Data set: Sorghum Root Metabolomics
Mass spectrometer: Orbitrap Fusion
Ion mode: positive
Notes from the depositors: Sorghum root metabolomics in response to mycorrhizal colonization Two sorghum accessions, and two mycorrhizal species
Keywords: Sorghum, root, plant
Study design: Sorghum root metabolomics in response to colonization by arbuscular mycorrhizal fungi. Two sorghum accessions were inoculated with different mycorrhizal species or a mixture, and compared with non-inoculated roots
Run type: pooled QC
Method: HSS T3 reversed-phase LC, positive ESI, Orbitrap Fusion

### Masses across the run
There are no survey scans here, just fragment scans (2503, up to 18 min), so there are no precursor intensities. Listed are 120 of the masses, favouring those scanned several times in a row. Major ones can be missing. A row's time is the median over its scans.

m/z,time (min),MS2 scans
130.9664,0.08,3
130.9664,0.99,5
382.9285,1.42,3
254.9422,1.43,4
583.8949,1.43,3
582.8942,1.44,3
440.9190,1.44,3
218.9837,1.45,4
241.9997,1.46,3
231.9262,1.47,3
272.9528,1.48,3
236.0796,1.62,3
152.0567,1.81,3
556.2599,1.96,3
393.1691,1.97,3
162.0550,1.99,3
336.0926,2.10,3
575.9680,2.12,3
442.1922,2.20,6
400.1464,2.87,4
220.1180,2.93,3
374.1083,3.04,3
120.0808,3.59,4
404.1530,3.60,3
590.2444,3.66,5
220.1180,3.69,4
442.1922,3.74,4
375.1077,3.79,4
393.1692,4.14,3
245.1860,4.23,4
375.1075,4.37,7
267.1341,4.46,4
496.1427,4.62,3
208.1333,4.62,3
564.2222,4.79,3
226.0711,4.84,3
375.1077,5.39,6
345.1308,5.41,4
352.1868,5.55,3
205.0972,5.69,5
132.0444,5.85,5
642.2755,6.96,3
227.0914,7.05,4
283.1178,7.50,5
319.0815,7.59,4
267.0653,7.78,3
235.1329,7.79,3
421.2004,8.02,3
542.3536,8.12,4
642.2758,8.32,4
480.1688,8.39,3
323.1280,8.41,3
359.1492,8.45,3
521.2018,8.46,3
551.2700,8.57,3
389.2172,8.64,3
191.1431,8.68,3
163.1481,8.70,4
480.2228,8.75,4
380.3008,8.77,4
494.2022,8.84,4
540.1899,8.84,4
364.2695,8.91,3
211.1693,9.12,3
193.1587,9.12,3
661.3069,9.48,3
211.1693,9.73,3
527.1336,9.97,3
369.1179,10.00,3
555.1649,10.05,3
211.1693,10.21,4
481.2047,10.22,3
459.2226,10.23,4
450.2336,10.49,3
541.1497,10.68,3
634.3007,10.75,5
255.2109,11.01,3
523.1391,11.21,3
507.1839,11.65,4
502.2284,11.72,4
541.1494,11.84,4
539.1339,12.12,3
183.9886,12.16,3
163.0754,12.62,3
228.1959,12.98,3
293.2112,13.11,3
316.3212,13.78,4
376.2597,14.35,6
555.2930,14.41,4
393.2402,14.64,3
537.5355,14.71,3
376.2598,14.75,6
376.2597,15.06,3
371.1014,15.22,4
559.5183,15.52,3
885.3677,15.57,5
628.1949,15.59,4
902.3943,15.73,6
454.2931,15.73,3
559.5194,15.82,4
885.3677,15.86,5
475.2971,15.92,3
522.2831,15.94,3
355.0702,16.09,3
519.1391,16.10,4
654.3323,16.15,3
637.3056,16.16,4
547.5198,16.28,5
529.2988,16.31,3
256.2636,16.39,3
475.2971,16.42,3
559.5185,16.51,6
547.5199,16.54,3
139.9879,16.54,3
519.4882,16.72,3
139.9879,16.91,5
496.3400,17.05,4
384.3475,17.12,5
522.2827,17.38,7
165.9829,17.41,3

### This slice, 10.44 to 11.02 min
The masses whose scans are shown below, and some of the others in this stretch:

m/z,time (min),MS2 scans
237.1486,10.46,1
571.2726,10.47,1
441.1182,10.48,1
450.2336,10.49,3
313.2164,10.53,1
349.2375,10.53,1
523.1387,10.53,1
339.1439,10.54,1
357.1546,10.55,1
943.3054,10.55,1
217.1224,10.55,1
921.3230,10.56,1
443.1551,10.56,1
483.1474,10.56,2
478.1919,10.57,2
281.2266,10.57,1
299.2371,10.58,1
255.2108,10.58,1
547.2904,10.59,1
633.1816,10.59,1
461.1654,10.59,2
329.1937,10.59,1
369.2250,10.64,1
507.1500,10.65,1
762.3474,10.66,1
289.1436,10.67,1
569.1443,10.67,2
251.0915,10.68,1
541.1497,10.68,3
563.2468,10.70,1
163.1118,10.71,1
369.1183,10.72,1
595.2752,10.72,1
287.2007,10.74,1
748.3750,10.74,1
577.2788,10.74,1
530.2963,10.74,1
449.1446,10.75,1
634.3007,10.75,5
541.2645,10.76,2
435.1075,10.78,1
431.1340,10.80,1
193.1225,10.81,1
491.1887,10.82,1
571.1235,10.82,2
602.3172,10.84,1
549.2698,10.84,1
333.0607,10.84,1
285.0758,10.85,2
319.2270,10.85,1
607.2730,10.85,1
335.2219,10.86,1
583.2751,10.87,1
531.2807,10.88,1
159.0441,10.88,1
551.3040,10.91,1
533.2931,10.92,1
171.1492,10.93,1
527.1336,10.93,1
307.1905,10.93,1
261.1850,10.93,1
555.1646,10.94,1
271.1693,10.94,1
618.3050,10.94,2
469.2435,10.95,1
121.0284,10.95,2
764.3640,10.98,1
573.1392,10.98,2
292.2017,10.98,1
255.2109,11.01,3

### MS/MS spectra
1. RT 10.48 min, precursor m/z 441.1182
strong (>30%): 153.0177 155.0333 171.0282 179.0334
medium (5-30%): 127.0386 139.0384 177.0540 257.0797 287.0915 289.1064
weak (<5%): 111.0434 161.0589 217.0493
Composition C23H21O9+; not identified further.
Peaks:
- 111.0434 C6H7O2+
- 127.0386 C6H7O3+
- 139.0384 C7H7O3+
- 153.0177 C7H5O4+
- 155.0333 C7H7O4+
- 161.0589 C10H9O2+
- 171.0282 C7H7O5+
- 177.0540 C10H9O3+
- 179.0334 C9H7O4+
- 217.0493 C12H9O4+
- 257.0797 C15H13O4+ (loss of C8H8O5)
- 289.1064 C16H17O5+ (loss of C7H4O4)

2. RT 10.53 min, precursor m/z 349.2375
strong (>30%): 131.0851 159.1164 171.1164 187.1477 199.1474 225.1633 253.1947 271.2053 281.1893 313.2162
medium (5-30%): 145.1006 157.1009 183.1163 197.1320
Composition C21H33O4+; not identified further.
Peaks:
- 131.0851 C10H11+
- 145.1006 C11H13+
- 157.1009 C12H13+ (loss of C9H20O4)
- 159.1164 C12H15+ (loss of C9H18O4)
- 171.1164 C13H15+ (loss of C8H18O4)
- 183.1163 C14H15+
- 187.1477 C14H19+ (loss of C7H14O4)
- 199.1474 C15H19+ (loss of C6H14O4)
- 253.1947 C19H25+
- 271.2053 C19H27O+ (loss of C2H6O3)
- 281.1893 C20H25O+

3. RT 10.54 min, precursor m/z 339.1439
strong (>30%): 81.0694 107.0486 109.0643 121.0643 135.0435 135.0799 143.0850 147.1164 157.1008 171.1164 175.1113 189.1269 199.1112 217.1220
Precursor ion composition C17H23O7+; no structure assigned.
Peaks:
- 81.0694 C6H9+
- 107.0486 C7H7O+
- 109.0643 C7H9O+
- 121.0643 C8H9O+
- 135.0435 C8H7O2+
- 135.0799 C9H11O+
- 143.0850 C11H11+ (loss of C6H12O7)
- 147.1164 C11H15+ (loss of C6H8O7)
- 157.1008 C12H13+ (loss of C5H10O7)
- 171.1164 C13H15+ (loss of C4H8O7)
- 175.1113 C12H15O+ (loss of C5H8O6)
- 189.1269 C13H17O+ (loss of C4H6O6)
- 199.1112 C14H15O+ (loss of C3H8O6)
- 217.1220 C14H17O2+ (loss of C3H6O5)

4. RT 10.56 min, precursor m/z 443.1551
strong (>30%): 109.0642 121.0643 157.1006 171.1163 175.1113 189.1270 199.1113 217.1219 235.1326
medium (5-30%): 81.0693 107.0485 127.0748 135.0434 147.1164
Level 4: C20H26O11 | [M+H]+.
Peaks:
- 81.0693 C6H9+
- 107.0485 C7H7O+
- 109.0642 C7H9O+
- 121.0643 C8H9O+
- 127.0748 C7H11O2+
- 135.0434 C8H7O2+
- 147.1164 C11H15+
- 157.1006 C12H13+
- 171.1163 C13H15+
- 175.1113 C12H15O+
- 189.1270 C13H17O+
- 199.1113 C14H15O+
- 217.1219 C14H17O2+
- 235.1326 C14H19O3+

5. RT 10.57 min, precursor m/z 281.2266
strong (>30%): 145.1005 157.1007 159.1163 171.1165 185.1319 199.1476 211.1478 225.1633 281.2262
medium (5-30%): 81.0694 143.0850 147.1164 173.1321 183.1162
Composition C21H29+; not identified further.
Peaks:
- 81.0694 C6H9+
- 143.0850 C11H11+ (loss of C10H18)
- 145.1005 C11H13+ (loss of C10H16)
- 147.1164 C11H15+ (loss of C10H14)
- 157.1007 C12H13+ (loss of C9H16)
- 159.1163 C12H15+ (loss of C9H14)
- 171.1165 C13H15+ (loss of C8H14)
- 173.1321 C13H17+ (loss of C8H12)
- 183.1162 C14H15+ (loss of C7H14)
- 185.1319 C14H17+ (loss of C7H12)
- 199.1476 C15H19+ (loss of C6H10)
- 211.1478 C16H19+ (loss of C5H10)
- 225.1633 C17H21+ (loss of C4H8)
- 281.2262 C21H29+ precursor

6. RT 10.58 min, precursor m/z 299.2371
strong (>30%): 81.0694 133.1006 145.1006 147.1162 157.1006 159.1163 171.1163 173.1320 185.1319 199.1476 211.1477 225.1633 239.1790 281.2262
Composition C21H31O+; not identified further. Likely class: Steroids and steroid derivatives.
Ranked candidates for C21H32O2 [M+H-H2O]+:
- 5beta-pregnan-3,20-dione, CC(=O)C1CCC2C3CCC4CC(=O)CCC4(C)C3CCC12C 0.21
- CC(=O)C1CCC2C3CC=C4CCCCC4(C)C3C(O)CC12C 0.07
- CC(=O)C1CCC2C3CCC4CC=CCC4(C)C3CC(O)C12C (in silico) 0.03
- other 0.69
Peaks:
- 81.0694 C6H9+
- 133.1006 C10H13+ (loss of C11H18O)
- 145.1006 C11H13+ (loss of C10H18O)
- 147.1162 C11H15+ (loss of C10H16O)
- 157.1006 C12H13+ (loss of C9H18O)
- 159.1163 C12H15+ (loss of C9H16O)
- 171.1163 C13H15+ (loss of C8H16O)
- 173.1320 C13H17+ (loss of C8H14O)
- 185.1319 C14H17+ (loss of C7H14O)
- 199.1476 C15H19+ (loss of C6H12O)
- 211.1477 C16H19+ (loss of C5H12O)
- 225.1633 C17H21+ (loss of C4H10O)
- 239.1790 C18H23+ (loss of C3H8O)
- 281.2262 C21H29+ (loss of H2O)

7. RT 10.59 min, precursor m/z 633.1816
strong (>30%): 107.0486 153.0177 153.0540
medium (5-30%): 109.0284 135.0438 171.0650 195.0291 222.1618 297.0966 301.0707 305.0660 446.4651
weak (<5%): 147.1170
Likely formula C30H32O15 ([M+H]+, ion C30H33O15+).
Peaks:
- 107.0486 C7H7O+
- 109.0284 C6H5O2+
- 135.0438 C8H7O2+
- 147.1170 C11H15+
- 153.0177 C7H5O4+
- 153.0540 C8H9O3+
- 171.0650 C8H11O4+
- 297.0966 C14H17O7+

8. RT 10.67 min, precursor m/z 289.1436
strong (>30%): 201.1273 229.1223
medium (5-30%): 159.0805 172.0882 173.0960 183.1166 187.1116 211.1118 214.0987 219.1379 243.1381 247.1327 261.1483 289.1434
Composition C17H21O4+; not identified further.
Peaks:
- 159.0805 C11H11O+ (loss of C6H10O3)
- 173.0960 C12H13O+ (loss of C5H8O3)
- 183.1166 C14H15+ (loss of C3H6O4)
- 187.1116 C13H15O+ (loss of C4H6O3)
- 201.1273 C14H17O+ (loss of C3H4O3)
- 211.1118 C15H15O+ (loss of C2H6O3)
- 214.0987 C14H14O2+•
- 219.1379 C14H19O2+ (loss of C3H2O2)
- 229.1223 C15H17O2+ (loss of C2H4O2)
- 247.1327 C15H19O3+ (loss of C2H2O)
- 261.1483 C16H21O3+ (loss of CO)
- 289.1434 C17H21O4+ precursor

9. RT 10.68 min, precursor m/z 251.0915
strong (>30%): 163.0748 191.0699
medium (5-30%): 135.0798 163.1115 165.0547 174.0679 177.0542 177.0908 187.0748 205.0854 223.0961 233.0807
Likely formula C13H14O5 ([M+H]+, ion C13H15O5+).
Peaks:
- 135.0798 C9H11O+ (loss of C4H4O4)
- 163.0748 C10H11O2+ (loss of C3H4O3)
- 163.1115 C11H15O+ (loss of C2O4)
- 165.0547 C9H9O3+ (loss of C4H6O2)
- 177.0542 C10H9O3+ (loss of C3H6O2)
- 177.0908 C11H13O2+ (loss of C2H2O3)
- 187.0748 C12H11O2+ (loss of CH2O2 + H2O)
- 191.0699 C11H11O3+ (loss of C2H4O2)
- 205.0854 C12H13O3+ (loss of CH2O2)
- 223.0961 C12H15O4+ (loss of CO)
- 233.0807 C13H13O4+ (loss of H2O)

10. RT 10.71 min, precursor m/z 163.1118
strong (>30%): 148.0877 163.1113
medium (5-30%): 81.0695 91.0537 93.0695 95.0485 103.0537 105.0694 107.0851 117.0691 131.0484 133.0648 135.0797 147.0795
Composition C11H15O+; not identified further.
Peaks:
- 81.0695 C6H9+ (loss of C5H6O)
- 91.0537 C7H7+ (loss of C4H8O)
- 93.0695 C7H9+ (loss of C4H6O)
- 95.0485 C6H7O+ (loss of C5H8)
- 103.0537 C8H7+ (loss of C3H8O)
- 105.0694 C8H9+ (loss of C3H6O)
- 107.0851 C8H11+ (loss of C3H4O)
- 117.0691 C9H9+ (loss of C2H6O)
- 133.0648 C9H9O+ (loss of C2H6)
- 135.0797 C9H11O+ (loss of C2H4)
- 147.0795 C10H11O+ (loss of CH4)
- 148.0877 C10H12O+•
- 163.1113 C11H15O+ precursor

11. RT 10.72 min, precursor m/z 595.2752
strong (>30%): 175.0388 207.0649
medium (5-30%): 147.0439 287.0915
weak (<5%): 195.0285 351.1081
Composition C30H43O12+; not identified further.
Peaks:
- 147.0439 C9H7O2+
- 175.0388 C10H7O3+
- 195.0285 C9H7O5+
- 207.0649 C11H11O4+

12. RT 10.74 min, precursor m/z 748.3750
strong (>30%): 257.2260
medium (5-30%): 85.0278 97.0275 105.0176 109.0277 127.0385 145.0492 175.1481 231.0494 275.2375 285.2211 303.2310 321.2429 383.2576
Likely formula C35H54O16 ([M+NH4]+, ion C35H58NO16+).
Peaks:
- 85.0278 C4H5O2+
- 97.0275 C5H5O2+
- 105.0176 C3H5O4+
- 109.0277 C6H5O2+
- 127.0385 C6H7O3+
- 145.0492 C6H9O4+
- 175.1481 C13H19+
- 231.0494 C9H11O7+
- 257.2260 C19H29+
- 285.2211 C20H29O+
- 303.2310 C20H31O2+
- 321.2429 C23H31N+•
- 383.2576 C25H35O3+

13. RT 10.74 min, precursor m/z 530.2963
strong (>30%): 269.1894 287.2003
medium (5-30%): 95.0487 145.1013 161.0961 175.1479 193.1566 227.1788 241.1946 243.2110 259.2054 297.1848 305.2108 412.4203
Likely formula C26H40O10 ([M+NH4]+, ion C26H44NO10+).
Peaks:
- 95.0487 C6H7O+
- 145.1013 C11H13+
- 161.0961 C11H13O+
- 175.1479 C13H19+
- 227.1788 C17H23+
- 241.1946 C18H25+
- 259.2054 C18H27O+
- 269.1894 C19H25O+
- 287.2003 C19H27O2+
- 305.2108 C19H29O3+

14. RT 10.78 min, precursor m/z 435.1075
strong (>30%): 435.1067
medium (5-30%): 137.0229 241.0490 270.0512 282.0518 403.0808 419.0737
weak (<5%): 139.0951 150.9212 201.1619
C24H19O8+ fits the precursor's mass; [M+H]+ of C24H18O8. Structure not assigned.
Peaks:
- 137.0229 C7H5O3+
- 241.0490 C14H9O4+ (loss of C10H10O4)
- 270.0512 C15H10O5+•
- 282.0518 C16H10O5+•
- 403.0808 C23H15O7+ (loss of CH4O)
- 419.0737 C23H15O8+ (loss of CH4)
- 435.1067 C24H19O8+ precursor

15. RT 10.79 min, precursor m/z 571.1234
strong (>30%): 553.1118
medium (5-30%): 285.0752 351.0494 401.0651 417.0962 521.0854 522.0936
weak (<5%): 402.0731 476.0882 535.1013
Likely formula C31H22O11 ([M+H]+, ion C31H23O11+).
Peaks:
- 285.0752 C16H13O5+
- 351.0494 C19H11O7+
- 401.0651 C23H13O7+ (loss of C8H10O4)
- 417.0962 C24H17O7+ (loss of C7H6O4)
- 521.0854 C30H17O9+
- 535.1013 C31H19O9+ (loss of 2 H2O)
- 553.1118 C31H21O10+ (loss of H2O)

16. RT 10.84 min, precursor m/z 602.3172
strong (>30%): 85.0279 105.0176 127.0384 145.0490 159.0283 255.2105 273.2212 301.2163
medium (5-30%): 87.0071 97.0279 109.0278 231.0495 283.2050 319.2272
Likely formula C29H44O12 ([M+NH4]+, ion C29H48NO12+).
Peaks:
- 85.0279 C4H5O2+
- 87.0071 C3H3O3+
- 97.0279 C5H5O2+
- 105.0176 C3H5O4+
- 109.0278 C6H5O2+
- 127.0384 C6H7O3+
- 145.0490 C6H9O4+
- 159.0283 C6H7O5+
- 231.0495 C9H11O7+
- 255.2105 C19H27+
- 273.2212 C19H29O+
- 283.2050 C20H27O+

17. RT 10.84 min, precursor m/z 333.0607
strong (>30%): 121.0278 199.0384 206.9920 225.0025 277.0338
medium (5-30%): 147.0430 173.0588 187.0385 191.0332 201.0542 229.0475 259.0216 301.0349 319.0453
Composition C16H13O8+; not identified further.
Peaks:
- 121.0278 C7H5O2+
- 147.0430 C9H7O2+ (loss of C7H6O6)
- 173.0588 C11H9O2+ (loss of C5H4O6)
- 187.0385 C11H7O3+ (loss of C5H6O5)
- 191.0332 C10H7O4+ (loss of C6H6O4)
- 199.0384 C12H7O3+ (loss of C4H6O5)
- 201.0542 C12H9O3+ (loss of C4H4O5)
- 225.0025 C9H5O7+ (loss of C7H8O)
- 277.0338 C13H9O7+ (loss of C3H4O)

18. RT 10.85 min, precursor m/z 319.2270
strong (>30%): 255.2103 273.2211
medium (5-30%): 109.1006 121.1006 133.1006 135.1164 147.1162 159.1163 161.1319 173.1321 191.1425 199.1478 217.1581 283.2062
Composition C20H31O3+; not identified further.
Peaks:
- 109.1006 C8H13+
- 121.1006 C9H13+ (loss of C11H18O3)
- 133.1006 C10H13+ (loss of C10H18O3)
- 135.1164 C10H15+ (loss of C10H16O3)
- 147.1162 C11H15+ (loss of C9H16O3)
- 159.1163 C12H15+ (loss of C8H16O3)
- 161.1319 C12H17+ (loss of C8H14O3)
- 173.1321 C13H17+ (loss of C7H14O3)
- 191.1425 C13H19O+ (loss of C7H12O2)
- 199.1478 C15H19+ (loss of C5H12O3)
- 217.1581 C15H21O+ (loss of C5H10O2)
- 255.2103 C19H27+ (loss of CH2O2 + H2O)
- 273.2211 C19H29O+ (loss of CH2O2)

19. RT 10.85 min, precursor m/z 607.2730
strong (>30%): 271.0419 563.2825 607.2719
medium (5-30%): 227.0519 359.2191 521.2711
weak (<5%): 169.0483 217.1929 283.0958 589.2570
Elutes with scan 16, and the two masses fit one molecule, C29H44O12, as [M+NH4]+ there and [M+Na]+ here. That would make the ion C29H44NaO12+.
Peaks:
- 169.0483 C8H9O4+
- 227.0519 C8H12NaO6+
- 271.0419 C9H12NaO8+
- 283.0958 C17H15O4+
- 521.2711 C26H42NaO9+ (loss of C3H2O3)
- 607.2719 C29H44NaO12+ precursor

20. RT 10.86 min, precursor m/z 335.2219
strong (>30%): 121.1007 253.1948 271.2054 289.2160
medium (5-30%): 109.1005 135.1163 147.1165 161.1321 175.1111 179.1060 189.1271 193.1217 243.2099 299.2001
Likely formula C20H30O4 ([M+H]+, ion C20H31O4+).
Ranked candidates for C20H30O4 [M+H]+:
- C=CC1(C)CC(O)C2(CCC3C(C)(C(=O)O)CCCC3(C)C2=O)C1 0.11
- 8alpha-8-Hydroxy-12-oxo-13-abieten-18-oic acid, CC(C)C1=CC2(O)CCC3C(C)(C(=O)O)CCCC3(C)C2CC1=O 0.05
- CC1C(=O)C23CCC4C(C)(C(=O)O)CCCC4(C)C2(O)CCC1C3 0.04
- other 0.80
Peaks:
- 109.1005 C8H13+
- 121.1007 C9H13+
- 135.1163 C10H15+
- 147.1165 C11H15+ (loss of C9H16O4)
- 161.1321 C12H17+ (loss of C8H14O4)
- 175.1111 C12H15O+ (loss of C8H16O3)
- 179.1060 C11H15O2+ (loss of C9H16O2)
- 189.1271 C13H17O+ (loss of C7H14O3)
- 193.1217 C12H17O2+ (loss of C8H14O2)
- 243.2099 C18H27+ (loss of C2H4O4)
- 253.1948 C19H25+
- 271.2054 C19H27O+ (loss of CH2O2 + H2O)
- 289.2160 C19H29O2+ (loss of CH2O2)
- 299.2001 C20H27O2+ (loss of 2 H2O)

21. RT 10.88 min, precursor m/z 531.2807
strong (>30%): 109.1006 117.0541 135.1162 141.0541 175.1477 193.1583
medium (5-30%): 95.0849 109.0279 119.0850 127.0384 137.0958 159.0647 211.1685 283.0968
Likely formula C26H42O11 ([M+H]+, ion C26H43O11+).
Ranked candidates for C26H42O11 [M+H]+:
- COC(=O)CC(C)(O)CC(=O)OC1C(O)C(CO)OC(OC(C)CCC2C(C)=CC(=O)CC2(C)C)C1O (in silico) 0.12
- other 0.88
Peaks:
- 95.0849 C7H11+
- 109.0279 C6H5O2+
- 109.1006 C8H13+
- 117.0541 C5H9O3+
- 119.0850 C9H11+
- 127.0384 C6H7O3+
- 135.1162 C10H15+
- 137.0958 C9H13O+
- 141.0541 C7H9O3+
- 159.0647 C7H11O4+
- 175.1477 C13H19+
- 193.1583 C13H21O+
- 211.1685 C13H23O2+

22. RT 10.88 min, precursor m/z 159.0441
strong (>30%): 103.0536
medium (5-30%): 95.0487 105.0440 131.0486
Composition C10H7O2+; not identified further.
Peaks:
- 103.0536 C8H7+ (loss of C2O2)
- 131.0486 C9H7O+ (loss of CO)

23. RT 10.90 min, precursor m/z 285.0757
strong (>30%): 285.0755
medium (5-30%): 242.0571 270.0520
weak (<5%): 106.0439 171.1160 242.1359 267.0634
Composition C16H13O5+; not identified further.
Peaks:
- 242.0571 C14H10O4+•
- 267.0634 C16H11O4+ (loss of H2O)
- 270.0520 C15H10O5+•
- 285.0755 C16H13O5+ precursor

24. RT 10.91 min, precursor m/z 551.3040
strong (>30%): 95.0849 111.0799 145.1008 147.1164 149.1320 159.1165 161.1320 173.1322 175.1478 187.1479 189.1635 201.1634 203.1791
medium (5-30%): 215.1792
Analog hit: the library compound | C=C(C)C1CCC2(C(=O)O)CCC3(C)C(CCC4C5(C)CCC(=O)C(C)(C)C5C(O)CC43C)C12 | [M+H]+ | delta +79.9568 | +O3S. So [M+H]+ of C30H46O7S. Most simply sulfate added, position undetermined. Treat the relationship as a lead only.
Peaks:
- 95.0849 C7H11+
- 145.1008 C11H13+
- 147.1164 C11H15+
- 149.1320 C11H17+
- 159.1165 C12H15+
- 161.1320 C12H17+
- 173.1322 C13H17+
- 175.1478 C13H19+
- 187.1479 C14H19+
- 189.1635 C14H21+
- 201.1634 C15H21+
- 203.1791 C15H23+
- 215.1792 C16H23+

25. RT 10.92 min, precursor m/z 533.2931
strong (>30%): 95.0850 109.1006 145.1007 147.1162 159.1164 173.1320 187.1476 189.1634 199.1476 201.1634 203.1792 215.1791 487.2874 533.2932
Precursor ion composition C30H45O6S+; no structure assigned.
Peaks:
- 95.0850 C7H11+
- 109.1006 C8H13+
- 145.1007 C11H13+
- 147.1162 C11H15+
- 159.1164 C12H15+
- 173.1320 C13H17+
- 187.1476 C14H19+
- 189.1634 C14H21+
- 199.1476 C15H19+
- 201.1634 C15H21+
- 203.1792 C15H23+
- 215.1791 C16H23+
- 533.2932 C30H45O6S+ precursor

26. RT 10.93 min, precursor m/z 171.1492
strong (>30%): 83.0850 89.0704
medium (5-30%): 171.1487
Likely formula C9H18N2O ([M+H]+, ion C9H19N2O+).
Peaks:
- 83.0850 C6H11+ (loss of C3H8N2O)
- 89.0704 C3H9N2O+ (loss of C6H10)
- 171.1487 C9H19N2O+ precursor

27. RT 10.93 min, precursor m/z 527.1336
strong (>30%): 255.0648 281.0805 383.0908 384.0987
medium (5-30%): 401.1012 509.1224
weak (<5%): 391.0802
Tentative composition C30H23O9+.
Peaks:
- 255.0648 C15H11O4+
- 281.0805 C17H13O4+
- 383.0908 C24H15O5+ (loss of C6H8O4)
- 384.0987 C24H16O5+•
- 391.0802 C22H15O7+ (loss of C8H8O2)
- 401.1012 C24H17O6+ (loss of C6H6O3)
- 509.1224 C30H21O8+ (loss of H2O)

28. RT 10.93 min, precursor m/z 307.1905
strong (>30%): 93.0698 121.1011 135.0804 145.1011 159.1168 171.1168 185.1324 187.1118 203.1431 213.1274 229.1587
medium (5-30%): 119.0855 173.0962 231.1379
Composition C18H27O4+; not identified further.
Peaks:
- 93.0698 C7H9+
- 119.0855 C9H11+ (loss of C9H16O4)
- 121.1011 C9H13+ (loss of C9H14O4)
- 135.0804 C9H11O+ (loss of C9H16O3)
- 145.1011 C11H13+ (loss of C7H14O4)
- 159.1168 C12H15+ (loss of C6H12O4)
- 171.1168 C13H15+ (loss of C5H12O4)
- 173.0962 C12H13O+ (loss of C6H14O3)
- 185.1324 C14H17+ (loss of C4H10O4)
- 187.1118 C13H15O+ (loss of C5H12O3)
- 203.1431 C14H19O+ (loss of C4H8O3)
- 213.1274 C15H17O+
- 229.1587 C16H21O+ (loss of C2H6O3)
- 231.1379 C15H19O2+ (loss of C3H8O2)

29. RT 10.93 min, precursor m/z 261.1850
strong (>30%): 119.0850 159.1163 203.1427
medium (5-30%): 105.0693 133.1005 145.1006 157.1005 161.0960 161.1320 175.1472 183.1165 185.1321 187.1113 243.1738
Composition C17H25O2+; not identified further.
Peaks:
- 105.0693 C8H9+ (loss of C9H16O2)
- 119.0850 C9H11+ (loss of C8H14O2)
- 133.1005 C10H13+ (loss of C7H12O2)
- 145.1006 C11H13+ (loss of C6H12O2)
- 157.1005 C12H13+ (loss of C5H12O2)
- 159.1163 C12H15+ (loss of C5H10O2)
- 161.0960 C11H13O+ (loss of C6H12O)
- 161.1320 C12H17+ (loss of C5H8O2)
- 175.1472 C13H19+ (loss of C4H6O2)
- 183.1165 C14H15+
- 185.1321 C14H17+ (loss of C3H8O2)
- 187.1113 C13H15O+ (loss of C4H10O)
- 203.1427 C14H19O+ (loss of C3H6O)
- 243.1738 C17H23O+ (loss of H2O)

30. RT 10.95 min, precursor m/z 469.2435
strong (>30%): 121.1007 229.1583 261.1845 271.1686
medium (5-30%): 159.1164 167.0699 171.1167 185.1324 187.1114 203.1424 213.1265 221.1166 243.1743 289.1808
Composition C24H37O9+; not identified further.
Peaks:
- 121.1007 C9H13+
- 159.1164 C12H15+
- 167.0699 C9H11O3+
- 171.1167 C13H15+
- 185.1324 C14H17+
- 187.1114 C13H15O+
- 203.1424 C14H19O+
- 213.1265 C15H17O+
- 221.1166 C13H17O3+
- 229.1583 C16H21O+
- 243.1743 C17H23O+
- 261.1845 C17H25O2+
- 271.1686 C18H23O2+ (loss of C6H14O7)

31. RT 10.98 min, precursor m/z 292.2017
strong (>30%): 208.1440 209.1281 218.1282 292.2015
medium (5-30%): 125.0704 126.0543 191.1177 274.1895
Likely formula C16H25N3O2 ([M+H]+, ion C16H26N3O2+). Likely class: Organonitrogen compounds.
Peaks:
- 125.0704 C6H9N2O+ (loss of C10H17NO)
- 126.0543 C6H8NO2+ (loss of C10H18N2)
- 191.1177 C11H15N2O+ (loss of C5H11NO)
- 208.1440 C11H18N3O+ (loss of C5H8O)
- 209.1281 C11H17N2O2+ (loss of C5H9N)
- 218.1282 C12H16N3O+ (loss of C4H10O)
- 274.1895 C16H24N3O+ (loss of H2O)
- 292.2015 C16H26N3O2+ precursor

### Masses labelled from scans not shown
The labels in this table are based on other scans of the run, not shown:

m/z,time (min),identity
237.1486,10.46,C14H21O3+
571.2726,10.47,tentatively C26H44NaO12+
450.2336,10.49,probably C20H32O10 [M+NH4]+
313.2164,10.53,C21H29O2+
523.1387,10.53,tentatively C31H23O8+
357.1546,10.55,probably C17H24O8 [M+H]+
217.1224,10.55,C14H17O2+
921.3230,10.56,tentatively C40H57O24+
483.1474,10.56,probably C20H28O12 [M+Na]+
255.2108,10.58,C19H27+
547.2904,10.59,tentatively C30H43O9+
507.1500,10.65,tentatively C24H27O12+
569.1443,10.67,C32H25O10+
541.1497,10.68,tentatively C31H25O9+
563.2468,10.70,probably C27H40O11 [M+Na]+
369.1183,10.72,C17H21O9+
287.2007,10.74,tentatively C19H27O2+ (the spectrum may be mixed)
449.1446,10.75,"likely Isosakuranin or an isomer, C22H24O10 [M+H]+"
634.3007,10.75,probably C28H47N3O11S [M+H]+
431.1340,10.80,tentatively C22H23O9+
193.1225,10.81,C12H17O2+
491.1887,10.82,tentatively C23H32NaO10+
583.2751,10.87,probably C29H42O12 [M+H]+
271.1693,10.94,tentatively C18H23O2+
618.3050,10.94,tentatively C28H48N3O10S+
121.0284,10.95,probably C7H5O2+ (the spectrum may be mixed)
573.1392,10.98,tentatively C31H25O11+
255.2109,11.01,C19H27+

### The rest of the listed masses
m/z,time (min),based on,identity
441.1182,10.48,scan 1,C23H21O9+
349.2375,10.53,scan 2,C21H33O4+
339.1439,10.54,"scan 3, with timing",probably [M+H-H2O]+ of the molecule that gives 357.1546 (C17H24O8)
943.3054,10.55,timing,probably [2M+Na]+ of the molecule that gives 483.1474 (C20H28O12)
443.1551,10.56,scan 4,probably C20H26O11 [M+H]+
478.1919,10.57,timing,probably [M+NH4]+ of the molecule that gives 483.1474 (C20H28O12)
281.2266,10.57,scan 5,C21H29+
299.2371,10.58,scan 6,C21H31O+
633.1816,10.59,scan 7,probably C30H32O15 [M+H]+
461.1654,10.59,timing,probably [M+H]+ of the molecule that gives 483.1474 (C20H28O12)
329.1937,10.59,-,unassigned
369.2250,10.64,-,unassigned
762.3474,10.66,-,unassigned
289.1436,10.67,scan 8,C17H21O4+
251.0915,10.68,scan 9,probably C13H14O5 [M+H]+
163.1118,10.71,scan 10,C11H15O+
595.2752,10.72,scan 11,C30H43O12+
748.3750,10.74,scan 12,probably C35H54O16 [M+NH4]+
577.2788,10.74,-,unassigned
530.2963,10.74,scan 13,probably C26H40O10 [M+NH4]+
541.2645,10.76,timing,probably [M+H]+ of the molecule that gives 563.2468 (C27H40O11)
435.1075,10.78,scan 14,probably C24H18O8 [M+H]+
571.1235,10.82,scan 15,probably C31H22O11 [M+H]+
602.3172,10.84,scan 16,probably C29H44O12 [M+NH4]+
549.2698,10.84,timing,probably [M+H-2H2O]+ of the molecule that gives 602.3172 (C29H44O12)
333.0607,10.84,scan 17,C16H13O8+
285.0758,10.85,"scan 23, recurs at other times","C16H13O5+ (perhaps background, or a peak's tail)"
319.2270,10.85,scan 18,C20H31O3+
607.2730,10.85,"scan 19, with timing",probably [M+Na]+ of the molecule that gives 602.3172 (C29H44O12)
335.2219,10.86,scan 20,probably C20H30O4 [M+H]+
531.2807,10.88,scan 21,probably C26H42O11 [M+H]+
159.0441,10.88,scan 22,C10H7O2+
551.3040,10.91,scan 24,probably C30H46O7S [M+H]+
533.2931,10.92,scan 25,C30H45O6S+
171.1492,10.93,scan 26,probably C9H18N2O [M+H]+
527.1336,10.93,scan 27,tentatively C30H23O9+
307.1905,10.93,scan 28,C18H27O4+
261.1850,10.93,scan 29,C17H25O2+
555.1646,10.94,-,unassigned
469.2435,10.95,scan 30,C24H37O9+
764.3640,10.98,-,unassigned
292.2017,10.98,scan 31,probably C16H25N3O2 [M+H]+

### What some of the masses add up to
- At 10.55 min, 2 masses probably come from one molecule, C17H24O8: 357.1546 [M+H]+ and 339.1439 [M+H-H2O]+.
- At 10.56 min, 4 masses probably come from one molecule, C20H28O12: 483.1474 [M+Na]+, 461.1654 [M+H]+, 478.1919 [M+NH4]+ and 943.3054 [2M+Na]+.
- At 10.70 min, 2 masses probably come from one molecule, C27H40O11: 563.2468 [M+Na]+ and 541.2645 [M+H]+.
- At 10.84 min, 3 masses probably come from one molecule, C29H44O12: 602.3172 [M+NH4]+, 607.2730 [M+Na]+ and 549.2698 [M+H-2H2O]+.